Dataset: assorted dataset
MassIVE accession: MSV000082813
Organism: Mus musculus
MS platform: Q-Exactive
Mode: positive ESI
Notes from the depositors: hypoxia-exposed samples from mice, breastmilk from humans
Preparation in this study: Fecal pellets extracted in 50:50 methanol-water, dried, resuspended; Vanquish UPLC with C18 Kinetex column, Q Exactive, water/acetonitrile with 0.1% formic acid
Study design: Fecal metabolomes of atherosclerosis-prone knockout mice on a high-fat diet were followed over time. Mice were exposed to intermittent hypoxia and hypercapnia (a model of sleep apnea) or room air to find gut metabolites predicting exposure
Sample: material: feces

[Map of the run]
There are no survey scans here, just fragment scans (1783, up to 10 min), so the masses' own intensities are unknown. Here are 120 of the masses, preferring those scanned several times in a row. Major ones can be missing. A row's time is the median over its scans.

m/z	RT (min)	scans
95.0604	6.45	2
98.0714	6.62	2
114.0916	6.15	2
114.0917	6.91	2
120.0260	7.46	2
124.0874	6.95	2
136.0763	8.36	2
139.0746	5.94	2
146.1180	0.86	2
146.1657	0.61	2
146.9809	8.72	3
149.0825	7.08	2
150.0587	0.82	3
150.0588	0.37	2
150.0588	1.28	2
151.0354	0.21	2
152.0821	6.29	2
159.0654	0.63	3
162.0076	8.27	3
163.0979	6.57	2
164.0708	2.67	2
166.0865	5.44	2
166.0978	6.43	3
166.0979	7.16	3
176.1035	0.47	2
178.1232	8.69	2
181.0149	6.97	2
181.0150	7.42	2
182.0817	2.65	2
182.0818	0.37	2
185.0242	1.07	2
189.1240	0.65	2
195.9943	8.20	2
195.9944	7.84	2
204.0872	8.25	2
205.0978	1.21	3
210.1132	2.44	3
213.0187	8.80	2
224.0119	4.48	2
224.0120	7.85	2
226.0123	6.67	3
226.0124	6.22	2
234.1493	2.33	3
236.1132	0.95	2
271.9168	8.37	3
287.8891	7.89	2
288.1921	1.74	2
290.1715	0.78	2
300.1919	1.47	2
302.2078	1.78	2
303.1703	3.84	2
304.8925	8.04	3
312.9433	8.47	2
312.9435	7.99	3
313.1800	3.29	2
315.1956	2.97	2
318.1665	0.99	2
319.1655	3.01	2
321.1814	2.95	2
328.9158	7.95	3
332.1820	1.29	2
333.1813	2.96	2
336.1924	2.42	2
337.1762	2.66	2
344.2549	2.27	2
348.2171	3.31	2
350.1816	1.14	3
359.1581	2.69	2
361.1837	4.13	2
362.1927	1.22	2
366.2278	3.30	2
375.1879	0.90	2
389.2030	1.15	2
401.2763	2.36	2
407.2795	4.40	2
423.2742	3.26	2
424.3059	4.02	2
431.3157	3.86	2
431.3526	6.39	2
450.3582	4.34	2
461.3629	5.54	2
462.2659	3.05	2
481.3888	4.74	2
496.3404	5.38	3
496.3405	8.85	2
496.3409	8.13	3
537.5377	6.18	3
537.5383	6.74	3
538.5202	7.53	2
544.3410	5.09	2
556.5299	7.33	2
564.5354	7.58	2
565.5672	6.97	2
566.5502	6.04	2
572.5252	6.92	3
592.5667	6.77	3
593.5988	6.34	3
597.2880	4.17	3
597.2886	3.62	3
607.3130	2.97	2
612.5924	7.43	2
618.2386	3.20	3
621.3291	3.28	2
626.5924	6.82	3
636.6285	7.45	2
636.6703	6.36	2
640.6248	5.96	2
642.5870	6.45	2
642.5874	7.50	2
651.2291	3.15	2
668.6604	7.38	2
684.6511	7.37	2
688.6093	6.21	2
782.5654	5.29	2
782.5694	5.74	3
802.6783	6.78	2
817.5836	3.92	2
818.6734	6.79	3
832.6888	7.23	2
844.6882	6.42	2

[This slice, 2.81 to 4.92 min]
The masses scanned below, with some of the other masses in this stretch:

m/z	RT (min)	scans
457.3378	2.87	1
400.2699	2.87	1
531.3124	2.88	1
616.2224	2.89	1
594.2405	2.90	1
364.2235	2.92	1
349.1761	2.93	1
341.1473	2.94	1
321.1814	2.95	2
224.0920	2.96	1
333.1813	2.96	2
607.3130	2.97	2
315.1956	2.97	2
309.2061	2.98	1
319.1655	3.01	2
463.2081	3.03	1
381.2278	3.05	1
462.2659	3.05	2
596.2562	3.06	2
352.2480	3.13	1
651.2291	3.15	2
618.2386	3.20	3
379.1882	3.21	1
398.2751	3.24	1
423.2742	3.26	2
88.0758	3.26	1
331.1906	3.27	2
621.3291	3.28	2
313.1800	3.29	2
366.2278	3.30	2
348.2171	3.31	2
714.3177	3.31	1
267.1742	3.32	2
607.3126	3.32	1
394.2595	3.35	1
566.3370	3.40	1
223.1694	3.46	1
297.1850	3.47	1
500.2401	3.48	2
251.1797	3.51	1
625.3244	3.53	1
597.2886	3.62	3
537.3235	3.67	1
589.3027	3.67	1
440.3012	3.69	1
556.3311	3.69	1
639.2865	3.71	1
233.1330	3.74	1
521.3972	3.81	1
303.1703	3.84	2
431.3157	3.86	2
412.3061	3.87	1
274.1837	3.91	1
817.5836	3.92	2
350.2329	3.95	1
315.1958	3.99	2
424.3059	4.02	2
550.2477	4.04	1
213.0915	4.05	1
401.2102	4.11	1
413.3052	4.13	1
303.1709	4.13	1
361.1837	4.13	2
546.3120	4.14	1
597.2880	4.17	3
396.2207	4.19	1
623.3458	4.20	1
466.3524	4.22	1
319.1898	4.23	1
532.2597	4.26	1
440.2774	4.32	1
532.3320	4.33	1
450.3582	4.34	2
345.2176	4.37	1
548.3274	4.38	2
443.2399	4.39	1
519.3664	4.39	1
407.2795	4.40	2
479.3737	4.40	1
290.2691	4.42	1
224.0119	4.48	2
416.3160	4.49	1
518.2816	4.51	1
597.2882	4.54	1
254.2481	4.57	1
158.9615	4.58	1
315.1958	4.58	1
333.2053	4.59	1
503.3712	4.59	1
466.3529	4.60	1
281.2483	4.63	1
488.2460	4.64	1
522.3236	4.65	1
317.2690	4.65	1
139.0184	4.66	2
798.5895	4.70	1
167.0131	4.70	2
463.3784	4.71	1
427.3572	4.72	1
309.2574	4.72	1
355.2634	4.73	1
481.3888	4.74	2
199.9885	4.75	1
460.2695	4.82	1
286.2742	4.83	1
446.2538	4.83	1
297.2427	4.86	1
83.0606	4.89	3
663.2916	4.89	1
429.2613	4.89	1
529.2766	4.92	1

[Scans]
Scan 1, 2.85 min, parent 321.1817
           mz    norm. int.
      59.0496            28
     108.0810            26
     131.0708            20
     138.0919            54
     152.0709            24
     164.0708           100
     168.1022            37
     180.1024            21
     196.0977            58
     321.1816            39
Ion formula probably C17H25N2O4+. This ion alone may not settle the call.

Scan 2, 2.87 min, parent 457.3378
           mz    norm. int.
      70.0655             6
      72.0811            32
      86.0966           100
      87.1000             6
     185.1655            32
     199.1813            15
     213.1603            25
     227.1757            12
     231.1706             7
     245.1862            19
Fragments: 245.1862 C12H25N2O3+, 213.1603 C11H21N2O2+, 199.1813 C11H23N2O+, 185.1655 C10H21N2O+, 86.0966 C5H12N+, 72.0811 C4H10N+. Composition C23H45N4O5+; not identified further.

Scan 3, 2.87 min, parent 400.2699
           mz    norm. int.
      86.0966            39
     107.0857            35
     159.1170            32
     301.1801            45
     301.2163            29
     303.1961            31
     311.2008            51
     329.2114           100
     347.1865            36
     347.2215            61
Composition C21H38NO6+; not identified further.

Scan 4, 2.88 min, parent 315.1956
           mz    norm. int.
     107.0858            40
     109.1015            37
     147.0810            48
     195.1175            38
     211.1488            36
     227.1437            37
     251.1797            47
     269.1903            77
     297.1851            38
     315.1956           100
Losses from the precursor: H2O to 297.1851, CH2O2 to 269.1903, CH2O2 + H2O to 251.1797. By mass alone: 109.1015 C8H13+, 107.0858 C8H11+. Formula: undetermined. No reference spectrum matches.

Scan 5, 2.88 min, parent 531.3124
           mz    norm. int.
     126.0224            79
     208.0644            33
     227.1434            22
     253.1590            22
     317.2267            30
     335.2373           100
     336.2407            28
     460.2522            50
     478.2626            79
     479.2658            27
Peaks explained: 478.2626 C26H40NO5S+, 460.2522 C26H38NO4S+, 227.1434 C16H19O+, 208.0644 C7H14NO4S+, 126.0224 C2H8NO3S+. C26H47N2O7S+; most likely C26H43NO7S as [M+NH4]+. No structure assigned. Likely class: Steroids and steroid derivatives.
Chance of each structure for C26H43NO7S [M+NH4]+:
  7-oxo-taurodeoxycholate, CC(CCC(=O)NCCS(=O)(=O)O)C1CCC2C3C(=O)CC4CC(O)CCC4(C)C3CC(O)C12C 44%
  other 56%

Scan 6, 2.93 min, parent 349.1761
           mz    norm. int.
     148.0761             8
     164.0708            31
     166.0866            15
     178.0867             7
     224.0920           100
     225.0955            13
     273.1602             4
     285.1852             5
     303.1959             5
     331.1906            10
Ion formula probably C18H25N2O5+.

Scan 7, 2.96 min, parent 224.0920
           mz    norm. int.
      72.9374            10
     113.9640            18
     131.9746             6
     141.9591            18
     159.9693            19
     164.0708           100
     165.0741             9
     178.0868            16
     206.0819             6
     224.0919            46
Losses from the precursor: CH2O2 to 178.0868, C2H4O2 to 164.0708. Ion formula probably C11H14NO4+. This spectrum alone may not be enough to confirm it.

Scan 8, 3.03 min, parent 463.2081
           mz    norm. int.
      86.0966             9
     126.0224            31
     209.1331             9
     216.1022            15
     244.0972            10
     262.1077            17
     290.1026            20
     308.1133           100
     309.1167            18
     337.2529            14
By mass alone: 86.0966 C5H12N+. Formula: undetermined. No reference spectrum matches.

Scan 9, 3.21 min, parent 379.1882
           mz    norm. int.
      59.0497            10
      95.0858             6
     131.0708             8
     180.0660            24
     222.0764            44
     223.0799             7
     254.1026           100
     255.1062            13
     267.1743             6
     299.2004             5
Ion formula probably C19H27N2O6+.

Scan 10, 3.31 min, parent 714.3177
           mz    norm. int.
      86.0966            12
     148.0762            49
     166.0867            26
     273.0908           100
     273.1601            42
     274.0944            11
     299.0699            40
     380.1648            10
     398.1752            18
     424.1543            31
By mass alone: 86.0966 C5H12N+. Formula: undetermined. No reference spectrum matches.

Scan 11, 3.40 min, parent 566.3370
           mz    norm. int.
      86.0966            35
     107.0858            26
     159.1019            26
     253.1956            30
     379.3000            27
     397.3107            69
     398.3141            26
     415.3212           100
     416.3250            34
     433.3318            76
Ion formula probably C27H52NO9S+. Likely class: Steroids and steroid derivatives.

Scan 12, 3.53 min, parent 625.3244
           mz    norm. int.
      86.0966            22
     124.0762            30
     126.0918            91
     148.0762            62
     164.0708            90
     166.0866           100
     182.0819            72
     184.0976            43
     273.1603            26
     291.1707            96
Ion formula probably C33H45N4O8+.

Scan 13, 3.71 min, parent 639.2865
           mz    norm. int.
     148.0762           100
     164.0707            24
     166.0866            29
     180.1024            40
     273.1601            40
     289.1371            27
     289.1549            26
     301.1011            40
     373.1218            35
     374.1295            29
Ion formula probably C33H43N4O7S+.

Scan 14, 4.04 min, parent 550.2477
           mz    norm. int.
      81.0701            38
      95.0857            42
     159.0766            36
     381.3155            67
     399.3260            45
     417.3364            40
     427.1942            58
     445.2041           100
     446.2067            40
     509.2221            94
By mass alone: 159.0766 C6H11N2O3+, 95.0857 C7H11+, 81.0701 C6H9+. Formula: undetermined. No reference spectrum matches.

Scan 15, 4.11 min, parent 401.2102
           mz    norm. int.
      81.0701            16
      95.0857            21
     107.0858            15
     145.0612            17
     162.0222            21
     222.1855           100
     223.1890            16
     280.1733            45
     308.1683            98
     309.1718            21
C19H33N2O5S+; most likely C19H32N2O5S as [M+H]+. No structure assigned. Likely class: Carboxylic acids and derivatives.

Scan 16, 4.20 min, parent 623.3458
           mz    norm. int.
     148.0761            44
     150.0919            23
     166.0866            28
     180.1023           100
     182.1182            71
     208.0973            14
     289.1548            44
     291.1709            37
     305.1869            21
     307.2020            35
By mass alone: 150.0919 C9H12NO+. Formula: undetermined. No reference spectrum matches.

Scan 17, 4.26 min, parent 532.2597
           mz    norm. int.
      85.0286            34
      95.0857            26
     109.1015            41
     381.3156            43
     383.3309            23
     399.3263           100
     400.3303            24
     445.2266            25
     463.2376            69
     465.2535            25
By mass alone: 109.1015 C8H13+, 95.0857 C7H11+, 85.0286 C4H5O2+. Formula: undetermined. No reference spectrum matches.

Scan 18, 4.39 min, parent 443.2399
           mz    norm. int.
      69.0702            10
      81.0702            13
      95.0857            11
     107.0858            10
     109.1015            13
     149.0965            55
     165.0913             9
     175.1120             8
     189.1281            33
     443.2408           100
Ion formula probably C24H36NaO6+.

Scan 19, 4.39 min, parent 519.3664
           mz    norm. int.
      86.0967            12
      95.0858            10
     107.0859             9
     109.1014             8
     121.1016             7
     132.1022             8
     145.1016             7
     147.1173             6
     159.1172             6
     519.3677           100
By mass alone: 132.1022 C6H14NO2+, 109.1014 C8H13+, 107.0859 C8H11+, 95.0858 C7H11+, 86.0967 C5H12N+. Formula: undetermined. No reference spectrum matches.

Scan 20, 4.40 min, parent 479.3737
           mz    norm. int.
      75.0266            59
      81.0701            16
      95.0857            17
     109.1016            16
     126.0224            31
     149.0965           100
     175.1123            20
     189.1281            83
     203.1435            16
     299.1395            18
Ion formula probably C29H51O5+.

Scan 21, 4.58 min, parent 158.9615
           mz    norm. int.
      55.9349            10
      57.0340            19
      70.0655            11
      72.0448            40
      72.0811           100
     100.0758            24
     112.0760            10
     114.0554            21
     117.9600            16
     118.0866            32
Formula: undetermined. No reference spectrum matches.

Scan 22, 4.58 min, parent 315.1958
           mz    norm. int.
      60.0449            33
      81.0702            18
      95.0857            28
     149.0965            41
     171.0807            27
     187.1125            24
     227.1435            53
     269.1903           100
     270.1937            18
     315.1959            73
Losses from the precursor: CH2O2 to 269.1903. [M+H]+ of C20H26O3; a weak lead is CC(C)c1ccc2c(c1)C(=O)CC1C(C)(C(=O)O)CCCC21C or something close to it.
Chance of each structure for C20H26O3 [M+H]+:
  CC(C)c1ccc2c(c1)C(=O)CC1C(C)(C(=O)O)CCCC21C 38%
  CC(C)c1cc2c(cc1O)C1(C)CCCC3(C)C(=O)OC(C2)C31 6%
  CC(C)c1cc2c(cc1O)C13CCCC(C)(COC1=O)C3CC2 4%
  other 52%

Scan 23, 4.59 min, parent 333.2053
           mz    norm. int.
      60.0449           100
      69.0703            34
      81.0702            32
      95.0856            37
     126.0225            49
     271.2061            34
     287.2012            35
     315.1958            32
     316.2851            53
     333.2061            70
Losses from the precursor: H2O to 315.1958, CH2O2 to 287.2012. Peaks explained: 287.2012 C19H27O2+, 271.2061 C19H27O+, 95.0856 C7H11+, 69.0703 C5H9+. Composition C20H29O4+; not identified further.
Chance of each structure for C20H28O4 [M+H]+:
  Gibberellin A12, C=C1CC23CC1CCC2C1(C)CCCC(C)(C(=O)O)C1C3C(=O)O 7%
  C=C1C(=O)C23CCC4C(C)(C(=O)O)CCCC4(C)C2CCC1(O)C3 4%
  other 89%

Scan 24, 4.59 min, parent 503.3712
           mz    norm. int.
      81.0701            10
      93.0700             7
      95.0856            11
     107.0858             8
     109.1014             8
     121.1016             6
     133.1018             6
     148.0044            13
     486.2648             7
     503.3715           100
By mass alone: 109.1014 C8H13+, 107.0858 C8H11+, 95.0856 C7H11+, 93.0700 C7H9+, 81.0701 C6H9+. Formula: undetermined. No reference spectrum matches.

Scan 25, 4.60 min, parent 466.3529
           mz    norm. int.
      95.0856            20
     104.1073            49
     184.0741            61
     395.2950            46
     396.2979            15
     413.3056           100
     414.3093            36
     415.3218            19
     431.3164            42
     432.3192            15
Losses from the precursor: H2O + NH3 to 431.3164. By mass alone: 104.1073 C5H14NO+, 95.0856 C7H11+. Commonly read as 104.1073 (choline), though other structures fit. Formula: undetermined. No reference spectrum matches.

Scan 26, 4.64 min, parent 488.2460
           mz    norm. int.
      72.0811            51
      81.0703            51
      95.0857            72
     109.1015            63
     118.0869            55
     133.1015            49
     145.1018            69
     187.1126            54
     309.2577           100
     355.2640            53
By mass alone: 145.1018 C11H13+, 118.0869 C5H12NO2+, 109.1015 C8H13+, 95.0857 C7H11+, 81.0703 C6H9+. Formula candidates: C27H38NO5S+ 0.32. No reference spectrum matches.

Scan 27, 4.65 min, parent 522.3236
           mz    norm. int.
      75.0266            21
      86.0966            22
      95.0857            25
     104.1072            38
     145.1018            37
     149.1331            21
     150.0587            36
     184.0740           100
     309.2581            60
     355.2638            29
By mass alone: 149.1331 C11H17+, 145.1018 C11H13+, 104.1072 C5H14NO+, 95.0857 C7H11+, 86.0966 C5H12N+. Commonly read as 104.1072 (choline), though other structures fit. Formula candidates: C29H48NO5S+ 0.56. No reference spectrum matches. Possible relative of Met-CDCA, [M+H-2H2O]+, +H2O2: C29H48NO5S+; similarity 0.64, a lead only.

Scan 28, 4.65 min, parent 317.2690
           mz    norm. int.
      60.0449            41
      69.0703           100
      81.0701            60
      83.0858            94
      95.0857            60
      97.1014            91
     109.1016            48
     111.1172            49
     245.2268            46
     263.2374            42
Losses from the precursor: 3 H2O to 263.2374. Likely 9,10-Dihydroxystearic acid, CCCCCCCCC(O)C(O)CCCCCCCC(=O)O or a close isomer (C18H36O4, [M+H]+). Likely class: Fatty Acyls.

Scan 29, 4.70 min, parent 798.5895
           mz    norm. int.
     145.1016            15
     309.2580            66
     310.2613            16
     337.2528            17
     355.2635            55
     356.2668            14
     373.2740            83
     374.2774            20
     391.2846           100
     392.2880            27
Likely 12-Ketolithocholic acid, CC(CCC(=O)O)C1CCC2C3CCC4CC(O)CCC4(C)C3CC(=O)C12C or a close isomer (C24H38O4, [2M+NH4]+). Likely class: Steroids and steroid derivatives. This ion alone may not settle the call.

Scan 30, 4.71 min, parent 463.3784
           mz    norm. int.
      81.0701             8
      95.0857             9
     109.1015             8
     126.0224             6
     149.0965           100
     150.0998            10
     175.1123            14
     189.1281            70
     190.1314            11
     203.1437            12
C29H51O4+; most likely C29H50O4 as [M+H]+. No structure assigned. Likely class: Prenol lipids.

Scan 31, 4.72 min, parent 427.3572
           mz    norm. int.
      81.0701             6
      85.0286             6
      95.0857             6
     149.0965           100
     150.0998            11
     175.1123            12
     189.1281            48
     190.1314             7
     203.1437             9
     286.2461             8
Elutes with scan 30, and the two masses fit one molecule, C29H50O4, as [M+H]+ there and [M+H-2H2O]+ here. So this ion is probably C29H47O2+.
Chance of each structure for C29H46O2 [M+H]+:
  CC(C)=CCCC(C)=CCCC(C)CCCC1(C)CCc2c(C)c(O)c(C)c(C)c2O1 14%
  CC(=CCCC1(C)CCc2c(C)cc(C)c(C)c2O1)CCC=C(C)CCCC(C)CO (in silico) 9%
  other 77%

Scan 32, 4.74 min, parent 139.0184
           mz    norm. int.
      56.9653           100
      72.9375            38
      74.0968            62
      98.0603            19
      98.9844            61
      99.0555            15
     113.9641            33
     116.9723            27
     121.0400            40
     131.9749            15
Formula: undetermined. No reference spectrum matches.

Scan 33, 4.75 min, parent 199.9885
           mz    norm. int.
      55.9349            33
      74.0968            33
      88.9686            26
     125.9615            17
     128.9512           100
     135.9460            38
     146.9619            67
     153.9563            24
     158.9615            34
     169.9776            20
Likely inorganic or metal-containing ion.

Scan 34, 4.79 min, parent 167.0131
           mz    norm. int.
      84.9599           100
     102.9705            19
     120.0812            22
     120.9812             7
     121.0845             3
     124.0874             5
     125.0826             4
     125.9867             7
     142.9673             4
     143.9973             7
Probably not a sample metabolite as such: calcium adduct ion, CaC5H7N2O2+.

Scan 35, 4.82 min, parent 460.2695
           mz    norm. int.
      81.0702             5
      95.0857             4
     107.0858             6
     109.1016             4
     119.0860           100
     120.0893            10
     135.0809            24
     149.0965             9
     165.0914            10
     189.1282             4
C26H38NO6+; most likely C26H34O6 as [M+NH4]+. No structure assigned. This scan alone may not settle the call.

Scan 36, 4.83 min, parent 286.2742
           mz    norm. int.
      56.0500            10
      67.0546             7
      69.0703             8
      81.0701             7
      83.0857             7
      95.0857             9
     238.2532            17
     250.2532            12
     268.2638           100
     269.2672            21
Losses from the precursor: H2O to 268.2638, 2 H2O to 250.2532. C17H36NO2+; most likely C17H35NO2 as [M+H]+. No structure assigned. Likely class: Organooxygen compounds.

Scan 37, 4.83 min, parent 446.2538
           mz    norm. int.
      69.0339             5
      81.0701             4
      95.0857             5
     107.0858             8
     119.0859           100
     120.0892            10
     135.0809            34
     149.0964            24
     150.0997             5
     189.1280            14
C25H36NO6+; most likely C25H32O6 as [M+NH4]+. No structure assigned. This scan alone may not settle the call.
Chance of each structure for C25H32O6 [M+NH4]+:
  Cc1ccc(C2OC(C(O)CO)C3OC(c4ccc(C)c(C)c4)OC(C)C3O2)cc1C 12%
  Cc1ccc(C2OC3COC(c4ccc(C(C)C)cc4)OC3C(C(O)CO)O2)cc1C 8%
  Cc1ccc(C2OCC3OC(c4ccc(C(C)C)cc4)OC(C(O)CO)C3O2)cc1C 5%
  other 75%

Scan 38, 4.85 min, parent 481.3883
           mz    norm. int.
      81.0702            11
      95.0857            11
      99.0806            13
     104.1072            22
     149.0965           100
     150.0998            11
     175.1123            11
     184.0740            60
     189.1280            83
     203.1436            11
By mass alone: 149.0965 C10H13O+, 104.1072 C5H14NO+, 99.0806 C6H11O+, 95.0857 C7H11+, 81.0702 C6H9+. Commonly read as 104.1072 (choline), though other structures fit. Formula: undetermined. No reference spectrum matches.

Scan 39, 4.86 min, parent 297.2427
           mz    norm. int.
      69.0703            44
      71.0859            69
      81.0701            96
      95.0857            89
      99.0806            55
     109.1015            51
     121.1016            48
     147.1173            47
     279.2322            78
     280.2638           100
Losses from the precursor: H2O to 279.2322. Composition C18H33O3+; not identified further.

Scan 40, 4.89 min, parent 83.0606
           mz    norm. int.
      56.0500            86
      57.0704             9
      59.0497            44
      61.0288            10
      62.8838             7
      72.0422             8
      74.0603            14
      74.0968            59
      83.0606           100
Losses from the precursor: HCN to 56.0500. [M+H]+ of C4H6N2; best candidate, uncertain: Fomepizole, Cc1cn[nH]c1.

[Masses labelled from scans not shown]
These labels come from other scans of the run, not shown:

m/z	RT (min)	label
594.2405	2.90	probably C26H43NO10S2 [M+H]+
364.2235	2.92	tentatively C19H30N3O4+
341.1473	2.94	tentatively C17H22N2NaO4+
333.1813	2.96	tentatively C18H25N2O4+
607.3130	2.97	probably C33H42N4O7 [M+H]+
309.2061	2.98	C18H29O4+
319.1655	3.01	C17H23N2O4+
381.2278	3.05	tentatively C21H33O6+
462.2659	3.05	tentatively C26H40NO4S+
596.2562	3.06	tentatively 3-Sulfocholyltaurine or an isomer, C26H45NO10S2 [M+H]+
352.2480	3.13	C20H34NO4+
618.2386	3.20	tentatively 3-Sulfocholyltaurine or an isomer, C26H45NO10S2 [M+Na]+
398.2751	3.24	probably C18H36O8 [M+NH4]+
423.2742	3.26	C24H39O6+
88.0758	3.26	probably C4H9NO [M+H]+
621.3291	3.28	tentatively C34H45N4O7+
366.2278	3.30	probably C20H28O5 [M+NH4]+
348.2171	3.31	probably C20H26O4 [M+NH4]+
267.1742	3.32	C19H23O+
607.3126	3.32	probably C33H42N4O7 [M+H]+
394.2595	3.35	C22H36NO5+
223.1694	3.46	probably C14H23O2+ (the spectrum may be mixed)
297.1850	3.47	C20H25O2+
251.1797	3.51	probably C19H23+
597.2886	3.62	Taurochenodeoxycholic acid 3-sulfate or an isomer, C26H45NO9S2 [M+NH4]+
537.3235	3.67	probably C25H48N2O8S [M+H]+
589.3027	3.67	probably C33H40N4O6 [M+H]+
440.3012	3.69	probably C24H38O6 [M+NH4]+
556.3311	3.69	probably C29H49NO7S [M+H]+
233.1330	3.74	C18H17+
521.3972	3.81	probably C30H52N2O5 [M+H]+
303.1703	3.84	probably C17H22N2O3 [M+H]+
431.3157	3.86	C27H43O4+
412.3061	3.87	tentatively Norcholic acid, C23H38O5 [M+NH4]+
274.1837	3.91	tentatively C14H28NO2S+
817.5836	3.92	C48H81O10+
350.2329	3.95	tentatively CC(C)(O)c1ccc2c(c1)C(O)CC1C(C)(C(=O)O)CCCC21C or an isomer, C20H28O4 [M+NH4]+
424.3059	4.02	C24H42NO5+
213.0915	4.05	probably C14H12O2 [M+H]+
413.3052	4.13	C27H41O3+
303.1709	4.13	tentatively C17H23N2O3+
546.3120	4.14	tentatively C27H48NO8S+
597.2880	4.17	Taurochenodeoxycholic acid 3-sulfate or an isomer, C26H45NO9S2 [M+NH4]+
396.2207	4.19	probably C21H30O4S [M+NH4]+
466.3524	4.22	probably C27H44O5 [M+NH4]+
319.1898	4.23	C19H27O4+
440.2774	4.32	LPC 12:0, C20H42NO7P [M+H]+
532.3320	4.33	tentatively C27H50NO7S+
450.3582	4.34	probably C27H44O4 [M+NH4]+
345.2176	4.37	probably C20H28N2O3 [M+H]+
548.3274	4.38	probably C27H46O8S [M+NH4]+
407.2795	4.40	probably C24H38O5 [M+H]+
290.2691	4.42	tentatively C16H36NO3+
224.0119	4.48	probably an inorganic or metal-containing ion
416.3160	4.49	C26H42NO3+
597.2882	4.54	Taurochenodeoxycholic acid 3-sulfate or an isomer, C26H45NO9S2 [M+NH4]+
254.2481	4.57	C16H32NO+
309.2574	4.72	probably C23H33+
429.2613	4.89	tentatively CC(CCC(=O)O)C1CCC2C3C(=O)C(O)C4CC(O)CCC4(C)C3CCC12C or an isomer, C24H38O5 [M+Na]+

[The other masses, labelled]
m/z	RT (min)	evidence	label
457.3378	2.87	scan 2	C23H45N4O5+
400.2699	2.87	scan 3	C21H38NO6+
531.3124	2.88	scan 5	probably C26H43NO7S [M+NH4]+
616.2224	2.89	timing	probably [M+Na]+ of the molecule that gives 594.2405 (C26H43NO10S2)
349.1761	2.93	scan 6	tentatively C18H25N2O5+
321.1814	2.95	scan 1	tentatively C17H25N2O4+
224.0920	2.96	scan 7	tentatively C11H14NO4+
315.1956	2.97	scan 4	unlabelled
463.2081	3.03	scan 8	unlabelled
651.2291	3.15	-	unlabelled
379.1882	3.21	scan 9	tentatively C19H27N2O6+
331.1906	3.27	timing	probably [M+H-H2O]+ of the molecule that gives 366.2278 (C20H28O5)
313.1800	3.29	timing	probably [M+H-2H2O]+ of the molecule that gives 366.2278 (C20H28O5)
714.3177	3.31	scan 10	unlabelled
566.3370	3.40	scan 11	tentatively C27H52NO9S+
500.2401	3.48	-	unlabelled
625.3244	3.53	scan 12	tentatively C33H45N4O8+
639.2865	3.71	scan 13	tentatively C33H43N4O7S+
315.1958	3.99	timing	probably [M+H-H2O]+ of the molecule that gives 350.2329 (C20H28O4)
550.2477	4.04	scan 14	unlabelled
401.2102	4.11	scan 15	probably C19H32N2O5S [M+H]+
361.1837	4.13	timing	probably [M+H-H2O]+ of the molecule that gives 396.2207 (C21H30O4S)
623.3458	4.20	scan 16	unlabelled
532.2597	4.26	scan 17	unlabelled
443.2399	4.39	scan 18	tentatively C24H36NaO6+
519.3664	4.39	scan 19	unlabelled
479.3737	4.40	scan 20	tentatively C29H51O5+
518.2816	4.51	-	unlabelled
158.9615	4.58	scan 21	unlabelled
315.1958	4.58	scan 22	tentatively CC(C)c1ccc2c(c1)C(=O)CC1C(C)(C(=O)O)CCCC21C or an isomer, C20H26O3 [M+H]+
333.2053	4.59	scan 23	C20H29O4+
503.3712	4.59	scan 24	unlabelled
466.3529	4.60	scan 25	unlabelled
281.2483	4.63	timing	probably [M+H-2H2O]+ of the molecule that gives 317.2690 (likely 9,10-Dihydroxystearic acid or an isomer)
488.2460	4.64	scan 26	unlabelled
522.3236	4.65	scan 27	unlabelled
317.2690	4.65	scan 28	likely 9,10-Dihydroxystearic acid or an isomer, C18H36O4 [M+H]+
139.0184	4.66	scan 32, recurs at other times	unlabelled (perhaps background, or a peak's tail)
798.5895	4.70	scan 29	likely 12-Ketolithocholic acid or an isomer, C24H38O4 [2M+NH4]+
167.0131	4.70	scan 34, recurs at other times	probably a calcium adduct ion (perhaps background, or a peak's tail)
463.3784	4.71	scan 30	probably C29H50O4 [M+H]+
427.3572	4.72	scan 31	probably C29H46O2 [M+H]+
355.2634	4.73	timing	probably [M+H-2H2O]+ of the molecule that gives 798.5895 (likely 12-Ketolithocholic acid or an isomer)
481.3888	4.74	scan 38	unlabelled
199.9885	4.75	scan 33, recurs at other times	probably an inorganic or metal-containing ion (perhaps background, or a peak's tail)
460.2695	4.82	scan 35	probably C26H34O6 [M+NH4]+
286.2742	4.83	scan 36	probably C17H35NO2 [M+H]+
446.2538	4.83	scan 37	probably C25H32O6 [M+NH4]+
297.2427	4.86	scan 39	C18H33O3+
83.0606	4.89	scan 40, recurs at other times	tentatively Fomepizole, C4H6N2 [M+H]+ (perhaps background, or a peak's tail)
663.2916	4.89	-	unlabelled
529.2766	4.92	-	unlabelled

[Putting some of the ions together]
- At 2.90 min, 2 masses probably come from one molecule, C26H43NO10S2: 594.2405 [M+H]+ and 616.2224 [M+Na]+.
- At 3.30 min, 3 masses probably come from one molecule, C20H28O5: 366.2278 [M+NH4]+, 331.1906 [M+H-H2O]+ and 313.1800 [M+H-2H2O]+.
- At 3.95 min, 2 masses probably come from one molecule, tentatively CC(C)(O)c1ccc2c(c1)C(O)CC1C(C)(C(=O)O)CCCC21C or an isomer (C20H28O4): 350.2329 [M+NH4]+ and 315.1958 [M+H-H2O]+.
- At 4.19 min, 2 masses probably come from one molecule, C21H30O4S: 396.2207 [M+NH4]+ and 361.1837 [M+H-H2O]+.
- At 4.65 min, 2 masses probably come from one molecule, likely 9,10-Dihydroxystearic acid or an isomer (C18H36O4): 317.2690 [M+H]+ and 281.2483 [M+H-2H2O]+.
- At 4.70 min, 2 masses probably come from one molecule, likely 12-Ketolithocholic acid or an isomer (C24H38O4): 798.5895 [2M+NH4]+ and 355.2634 [M+H-2H2O]+.